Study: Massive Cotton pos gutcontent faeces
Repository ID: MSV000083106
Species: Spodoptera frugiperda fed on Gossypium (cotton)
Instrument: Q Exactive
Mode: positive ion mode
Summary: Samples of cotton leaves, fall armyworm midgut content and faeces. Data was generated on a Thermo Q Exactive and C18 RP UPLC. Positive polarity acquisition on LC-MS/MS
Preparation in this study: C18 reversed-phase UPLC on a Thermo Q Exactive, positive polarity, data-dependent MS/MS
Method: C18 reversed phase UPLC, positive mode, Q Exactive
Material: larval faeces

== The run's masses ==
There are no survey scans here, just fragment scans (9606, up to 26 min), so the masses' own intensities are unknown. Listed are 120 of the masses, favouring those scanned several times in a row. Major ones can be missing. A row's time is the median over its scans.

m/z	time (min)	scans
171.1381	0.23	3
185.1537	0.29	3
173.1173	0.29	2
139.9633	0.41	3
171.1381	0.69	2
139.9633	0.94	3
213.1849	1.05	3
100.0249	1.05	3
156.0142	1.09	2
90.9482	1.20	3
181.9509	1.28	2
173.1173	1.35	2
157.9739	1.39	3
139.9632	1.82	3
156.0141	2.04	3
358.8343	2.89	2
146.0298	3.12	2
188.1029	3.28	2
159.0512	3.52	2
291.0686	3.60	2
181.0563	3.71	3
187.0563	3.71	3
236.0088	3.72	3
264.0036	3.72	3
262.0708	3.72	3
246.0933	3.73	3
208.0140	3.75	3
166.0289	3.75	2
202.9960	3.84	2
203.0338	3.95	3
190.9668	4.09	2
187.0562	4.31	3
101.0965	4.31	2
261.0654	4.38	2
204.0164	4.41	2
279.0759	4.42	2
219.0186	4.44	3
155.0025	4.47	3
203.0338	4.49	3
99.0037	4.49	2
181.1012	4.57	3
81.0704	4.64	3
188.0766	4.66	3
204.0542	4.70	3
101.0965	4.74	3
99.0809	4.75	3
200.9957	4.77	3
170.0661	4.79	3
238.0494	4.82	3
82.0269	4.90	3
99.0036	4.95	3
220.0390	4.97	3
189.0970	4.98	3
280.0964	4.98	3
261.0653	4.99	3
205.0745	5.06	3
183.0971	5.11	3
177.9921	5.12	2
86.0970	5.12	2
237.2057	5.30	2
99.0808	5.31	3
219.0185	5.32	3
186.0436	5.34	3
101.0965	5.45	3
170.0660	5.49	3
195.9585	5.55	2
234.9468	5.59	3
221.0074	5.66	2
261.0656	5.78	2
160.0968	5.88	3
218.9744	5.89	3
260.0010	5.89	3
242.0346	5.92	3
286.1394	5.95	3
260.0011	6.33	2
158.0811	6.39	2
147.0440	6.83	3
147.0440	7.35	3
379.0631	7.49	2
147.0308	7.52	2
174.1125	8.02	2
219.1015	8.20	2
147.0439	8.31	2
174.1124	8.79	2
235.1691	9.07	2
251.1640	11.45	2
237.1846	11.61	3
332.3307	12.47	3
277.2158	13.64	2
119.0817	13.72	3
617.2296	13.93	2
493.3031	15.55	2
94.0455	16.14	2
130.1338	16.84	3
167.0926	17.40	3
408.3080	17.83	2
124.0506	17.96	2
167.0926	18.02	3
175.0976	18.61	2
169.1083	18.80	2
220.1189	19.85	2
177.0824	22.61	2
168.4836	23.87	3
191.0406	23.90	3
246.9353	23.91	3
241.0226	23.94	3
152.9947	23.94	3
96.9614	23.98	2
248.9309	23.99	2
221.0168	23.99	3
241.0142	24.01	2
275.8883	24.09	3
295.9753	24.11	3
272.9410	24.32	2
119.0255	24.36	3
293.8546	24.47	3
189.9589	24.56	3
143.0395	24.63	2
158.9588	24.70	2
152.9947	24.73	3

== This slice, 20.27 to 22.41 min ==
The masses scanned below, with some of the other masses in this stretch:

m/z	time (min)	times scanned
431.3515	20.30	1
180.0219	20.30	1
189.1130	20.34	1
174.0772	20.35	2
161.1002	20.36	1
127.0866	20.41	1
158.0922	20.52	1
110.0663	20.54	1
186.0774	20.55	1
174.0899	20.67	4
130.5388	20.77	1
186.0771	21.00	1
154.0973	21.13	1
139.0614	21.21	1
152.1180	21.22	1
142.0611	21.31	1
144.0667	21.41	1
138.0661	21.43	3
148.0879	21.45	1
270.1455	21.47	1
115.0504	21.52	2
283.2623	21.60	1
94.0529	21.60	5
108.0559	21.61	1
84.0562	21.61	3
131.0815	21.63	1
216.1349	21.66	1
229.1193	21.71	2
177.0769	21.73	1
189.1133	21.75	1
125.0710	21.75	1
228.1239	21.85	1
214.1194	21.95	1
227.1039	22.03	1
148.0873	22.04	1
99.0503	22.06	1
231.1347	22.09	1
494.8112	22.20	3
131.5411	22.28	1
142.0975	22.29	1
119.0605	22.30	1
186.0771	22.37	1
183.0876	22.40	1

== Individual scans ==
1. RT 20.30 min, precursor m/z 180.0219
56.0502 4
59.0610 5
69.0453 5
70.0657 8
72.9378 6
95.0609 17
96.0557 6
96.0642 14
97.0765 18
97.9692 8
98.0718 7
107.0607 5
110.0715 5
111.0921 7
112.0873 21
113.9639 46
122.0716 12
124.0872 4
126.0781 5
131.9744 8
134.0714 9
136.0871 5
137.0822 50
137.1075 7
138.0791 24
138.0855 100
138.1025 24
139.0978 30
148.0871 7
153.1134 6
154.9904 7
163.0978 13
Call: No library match. No formula scored well.

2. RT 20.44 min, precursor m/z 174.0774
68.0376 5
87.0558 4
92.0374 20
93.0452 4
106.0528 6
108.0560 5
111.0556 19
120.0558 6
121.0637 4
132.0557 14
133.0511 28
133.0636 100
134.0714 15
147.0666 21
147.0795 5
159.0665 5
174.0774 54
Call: The ion is C8H8N5+.
Peak formulas, by exact mass: 174.0774 C8H8N5+ precursor | 147.0666 C7H7N4+ (loss of HCN) | 134.0714 C7H8N3+ (loss of CN2) | 133.0636 C7H7N3+• | 133.0511 C6H5N4+ (loss of C2H3N) | 132.0557 C7H6N3+ (loss of CH2N2) | 120.0558 C6H6N3+ (loss of C2H2N2) | 108.0560 C5H6N3+ (loss of C3H2N2) | 93.0452 C5H5N2+ (loss of C3H3N3) | 92.0374 C5H4N2+•

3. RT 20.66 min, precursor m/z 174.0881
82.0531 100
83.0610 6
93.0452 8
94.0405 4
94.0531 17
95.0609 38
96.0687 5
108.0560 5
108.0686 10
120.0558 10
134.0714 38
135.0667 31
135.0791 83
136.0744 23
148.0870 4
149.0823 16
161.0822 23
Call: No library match. No formula scored well. Low-mass fragments fit 134.0714 C7H8N3+, 108.0560 C5H6N3+, 95.0609 C5H7N2+, 83.0610 C4H7N2+.

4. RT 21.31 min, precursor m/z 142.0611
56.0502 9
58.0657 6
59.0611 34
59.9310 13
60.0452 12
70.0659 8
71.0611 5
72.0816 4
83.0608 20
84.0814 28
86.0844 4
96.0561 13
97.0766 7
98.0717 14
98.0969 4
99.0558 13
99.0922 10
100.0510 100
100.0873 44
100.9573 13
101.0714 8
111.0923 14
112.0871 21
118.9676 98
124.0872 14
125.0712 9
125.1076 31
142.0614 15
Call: C5H8N3O2+; most likely C5H7N3O2 as [M+H]+. No structure assigned.

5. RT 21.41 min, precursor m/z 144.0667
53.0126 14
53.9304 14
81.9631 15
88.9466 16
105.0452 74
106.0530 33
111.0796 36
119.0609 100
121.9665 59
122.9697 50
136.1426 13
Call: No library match. No formula scored well. Low-mass fragments fit 105.0452 C6H5N2+.

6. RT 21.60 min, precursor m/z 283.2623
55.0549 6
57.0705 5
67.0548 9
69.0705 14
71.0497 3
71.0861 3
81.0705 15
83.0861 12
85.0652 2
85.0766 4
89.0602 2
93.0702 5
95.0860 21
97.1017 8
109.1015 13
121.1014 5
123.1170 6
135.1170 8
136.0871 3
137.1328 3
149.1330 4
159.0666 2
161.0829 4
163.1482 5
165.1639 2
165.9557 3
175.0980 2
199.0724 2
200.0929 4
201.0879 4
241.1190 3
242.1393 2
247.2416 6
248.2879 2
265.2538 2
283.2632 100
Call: C18H35O2+; most likely C18H34O2 as [M+H]+. No structure assigned.
Peak formulas, by exact mass: 283.2632 C18H35O2+ precursor | 265.2538 C18H33O+ (loss of H2O) | 165.1639 C12H21+ | 149.1330 C11H17+ | 137.1328 C10H17+ | 135.1170 C10H15+ | 123.1170 C9H15+ | 121.1014 C9H13+ | 109.1015 C8H13+ | 97.1017 C7H13+ | 95.0860 C7H11+ | 93.0702 C7H9+ | 85.0652 C5H9O+ | 83.0861 C6H11+ | 81.0705 C6H9+ | 71.0861 C5H11+ | 71.0497 C4H7O+ | 69.0705 C5H9+ | 67.0548 C5H7+ | 57.0705 C4H9+ | 55.0549 C4H7+

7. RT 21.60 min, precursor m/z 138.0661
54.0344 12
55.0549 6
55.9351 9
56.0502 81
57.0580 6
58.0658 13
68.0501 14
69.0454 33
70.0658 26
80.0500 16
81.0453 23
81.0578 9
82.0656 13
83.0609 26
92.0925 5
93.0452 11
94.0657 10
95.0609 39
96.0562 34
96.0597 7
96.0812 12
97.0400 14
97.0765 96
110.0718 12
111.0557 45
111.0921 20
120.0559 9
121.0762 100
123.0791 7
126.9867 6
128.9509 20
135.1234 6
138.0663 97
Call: The ion is C6H8N3O+.
Peak formulas, by exact mass: 138.0663 C6H8N3O+ precursor | 120.0559 C6H6N3+ (loss of H2O) | 111.0557 C5H7N2O+ (loss of HCN) | 110.0718 C5H8N3+ (loss of CO) | 97.0400 C4H5N2O+ (loss of C2H3N) | 96.0562 C4H6N3+ (loss of C2H2O) | 95.0609 C5H7N2+ (loss of HNCO) | 93.0452 C5H5N2+ (loss of CH3NO) | 83.0609 C4H7N2+ (loss of C2HNO) | 82.0656 C5H8N+ (loss of CN2O) | 81.0453 C4H5N2+ (loss of C2H3NO) | 80.0500 C5H6N+ (loss of CH2N2O) | 70.0658 C4H8N+ (loss of C2N2O) | 69.0454 C3H5N2+ (loss of C3H3NO) | 68.0501 C4H6N+ (loss of C2H2N2O) | 56.0502 C3H6N+ (loss of C3H2N2O) | 55.0549 C4H7+ (loss of C2HN3O) | 54.0344 C3H4N+ (loss of C3H4N2O)

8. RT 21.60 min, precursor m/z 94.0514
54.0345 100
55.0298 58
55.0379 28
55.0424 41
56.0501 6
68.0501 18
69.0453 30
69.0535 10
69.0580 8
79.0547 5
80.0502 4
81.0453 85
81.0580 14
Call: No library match. No formula scored well. Low-mass fragments fit 81.0453 C4H5N2+, 56.0501 C3H6N+, 55.0298 C2H3N2+, 54.0345 C3H4N+.

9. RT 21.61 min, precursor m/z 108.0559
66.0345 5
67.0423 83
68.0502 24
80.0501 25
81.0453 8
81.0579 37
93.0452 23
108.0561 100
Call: C5H6N3+; most likely C5H5N3 as [M+H]+. No structure assigned.
Peak formulas, by exact mass: 108.0561 C5H6N3+ precursor | 81.0453 C4H5N2+ (loss of HCN) | 68.0502 C4H6N+ (loss of CN2) | 66.0345 C4H4N+ (loss of CH2N2)

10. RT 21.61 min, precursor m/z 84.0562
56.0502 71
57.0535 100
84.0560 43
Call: C3H6N3+; most likely C3H5N3 as [M+H]+. No structure assigned.

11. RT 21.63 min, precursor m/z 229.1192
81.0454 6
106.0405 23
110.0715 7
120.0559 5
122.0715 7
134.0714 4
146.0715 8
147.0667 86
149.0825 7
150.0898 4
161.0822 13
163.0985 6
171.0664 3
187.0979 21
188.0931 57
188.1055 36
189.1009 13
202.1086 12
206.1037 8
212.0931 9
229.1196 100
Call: Tentative composition C11H13N6+.
Peak formulas, by exact mass: 229.1196 C11H13N6+ precursor | 212.0931 C11H10N5+ (loss of NH3) | 202.1086 C10H12N5+ (loss of HCN) | 189.1009 C9H11N5+• | 188.1055 C10H12N4+• | 188.0931 C9H10N5+ (loss of C2H3N) | 187.0979 C10H11N4+ (loss of CH2N2) | 171.0664 C9H7N4+ (loss of C2H6N2) | 163.0985 C8H11N4+ (loss of C3H2N2) | 161.0822 C8H9N4+ (loss of C3H4N2) | 149.0825 C7H9N4+ (loss of C4H4N2) | 147.0667 C7H7N4+ (loss of C4H6N2) | 146.0715 C8H8N3+ (loss of C3H5N3) | 134.0714 C7H8N3+ (loss of C4H5N3) | 122.0715 C6H8N3+ | 120.0559 C6H6N3+ | 110.0715 C5H8N3+ | 106.0405 C5H4N3+ | 81.0454 C4H5N2+

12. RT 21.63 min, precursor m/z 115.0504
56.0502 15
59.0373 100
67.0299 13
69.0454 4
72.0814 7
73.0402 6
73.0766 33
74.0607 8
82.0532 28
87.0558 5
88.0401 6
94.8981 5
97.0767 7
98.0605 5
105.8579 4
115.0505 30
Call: Tentative composition C4H7N2O2+. The call may need more than this one scan.
Chance of each structure for C4H6N2O2 [M+H]+: 5-(hydroperoxymethyl)-1H-imidazole, OOCc1cnc[nH]1: 0.26 | 2,5-Diketopiperazine, OC1=NCC(O)=NC1: 0.03 | something else: 0.71
Peak formulas, by exact mass: 115.0505 C4H7N2O2+ precursor | 88.0401 C3H6NO2+ (loss of HCN) | 87.0558 C3H7N2O+ (loss of CO) | 73.0402 C2H5N2O+ (loss of C2H2O) | 69.0454 C3H5N2+ (loss of CH2O2) | 67.0299 C3H3N2+ (loss of CH4O2) | 56.0502 C3H6N+ (loss of CHNO2)

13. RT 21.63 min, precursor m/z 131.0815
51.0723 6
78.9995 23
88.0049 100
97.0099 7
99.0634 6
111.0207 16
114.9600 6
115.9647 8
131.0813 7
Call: Tentative composition C5H11N2O2+. Another ion of the same compound would help confirm this. Some main peaks are unassigned, so the spectrum may be mixed.

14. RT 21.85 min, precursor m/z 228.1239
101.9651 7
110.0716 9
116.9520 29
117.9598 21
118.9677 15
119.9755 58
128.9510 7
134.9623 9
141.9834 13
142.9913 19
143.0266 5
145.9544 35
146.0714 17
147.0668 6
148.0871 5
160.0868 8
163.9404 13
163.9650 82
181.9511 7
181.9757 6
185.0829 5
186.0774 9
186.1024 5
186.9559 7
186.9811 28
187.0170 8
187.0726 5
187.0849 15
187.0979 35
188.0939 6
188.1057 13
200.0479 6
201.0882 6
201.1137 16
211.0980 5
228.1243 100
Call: Tentative composition C12H14N5+. Another ion of the same compound would help confirm this.

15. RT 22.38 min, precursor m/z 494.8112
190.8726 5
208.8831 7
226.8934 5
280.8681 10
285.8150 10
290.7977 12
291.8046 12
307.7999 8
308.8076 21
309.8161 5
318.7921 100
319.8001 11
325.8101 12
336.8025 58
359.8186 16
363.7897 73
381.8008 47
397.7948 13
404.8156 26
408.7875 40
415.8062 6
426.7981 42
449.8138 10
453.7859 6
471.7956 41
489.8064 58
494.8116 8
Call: Reads as inorganic or metal-containing ion.

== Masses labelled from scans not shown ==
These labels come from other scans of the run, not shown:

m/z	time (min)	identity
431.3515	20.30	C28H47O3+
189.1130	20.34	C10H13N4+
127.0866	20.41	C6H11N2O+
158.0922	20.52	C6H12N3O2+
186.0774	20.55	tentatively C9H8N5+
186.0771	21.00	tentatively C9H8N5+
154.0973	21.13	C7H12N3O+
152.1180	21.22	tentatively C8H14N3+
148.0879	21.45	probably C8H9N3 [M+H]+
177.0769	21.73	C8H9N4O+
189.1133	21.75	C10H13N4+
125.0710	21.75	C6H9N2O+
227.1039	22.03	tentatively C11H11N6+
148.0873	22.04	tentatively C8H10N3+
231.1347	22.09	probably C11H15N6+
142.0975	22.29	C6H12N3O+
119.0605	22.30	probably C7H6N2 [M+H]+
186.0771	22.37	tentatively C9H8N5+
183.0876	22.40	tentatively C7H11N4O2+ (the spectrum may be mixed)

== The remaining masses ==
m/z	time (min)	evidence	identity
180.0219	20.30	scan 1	not assigned
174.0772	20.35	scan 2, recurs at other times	C8H8N5+ (perhaps background, or a peak's tail)
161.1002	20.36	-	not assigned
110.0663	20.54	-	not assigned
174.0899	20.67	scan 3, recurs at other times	not assigned (perhaps background, or a peak's tail)
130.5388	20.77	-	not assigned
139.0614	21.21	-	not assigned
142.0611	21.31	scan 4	probably C5H7N3O2 [M+H]+
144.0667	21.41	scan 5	not assigned
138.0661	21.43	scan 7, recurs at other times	C6H8N3O+ (perhaps background, or a peak's tail)
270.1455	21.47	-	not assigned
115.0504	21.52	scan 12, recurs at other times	tentatively C4H7N2O2+ (perhaps background, or a peak's tail)
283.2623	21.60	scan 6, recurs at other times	probably C18H34O2 [M+H]+ (perhaps background, or a peak's tail)
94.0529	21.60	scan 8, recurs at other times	not assigned (perhaps background, or a peak's tail)
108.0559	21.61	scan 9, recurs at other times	probably C5H5N3 [M+H]+ (perhaps background, or a peak's tail)
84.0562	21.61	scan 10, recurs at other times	probably C3H5N3 [M+H]+ (perhaps background, or a peak's tail)
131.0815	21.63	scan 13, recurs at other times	tentatively C5H11N2O2+ (the spectrum may be mixed) (perhaps background, or a peak's tail)
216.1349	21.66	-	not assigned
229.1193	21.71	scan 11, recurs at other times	tentatively C11H13N6+ (perhaps background, or a peak's tail)
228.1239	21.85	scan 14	tentatively C12H14N5+
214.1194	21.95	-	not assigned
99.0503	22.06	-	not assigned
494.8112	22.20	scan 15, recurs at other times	probably an inorganic or metal-containing ion (perhaps background, or a peak's tail)
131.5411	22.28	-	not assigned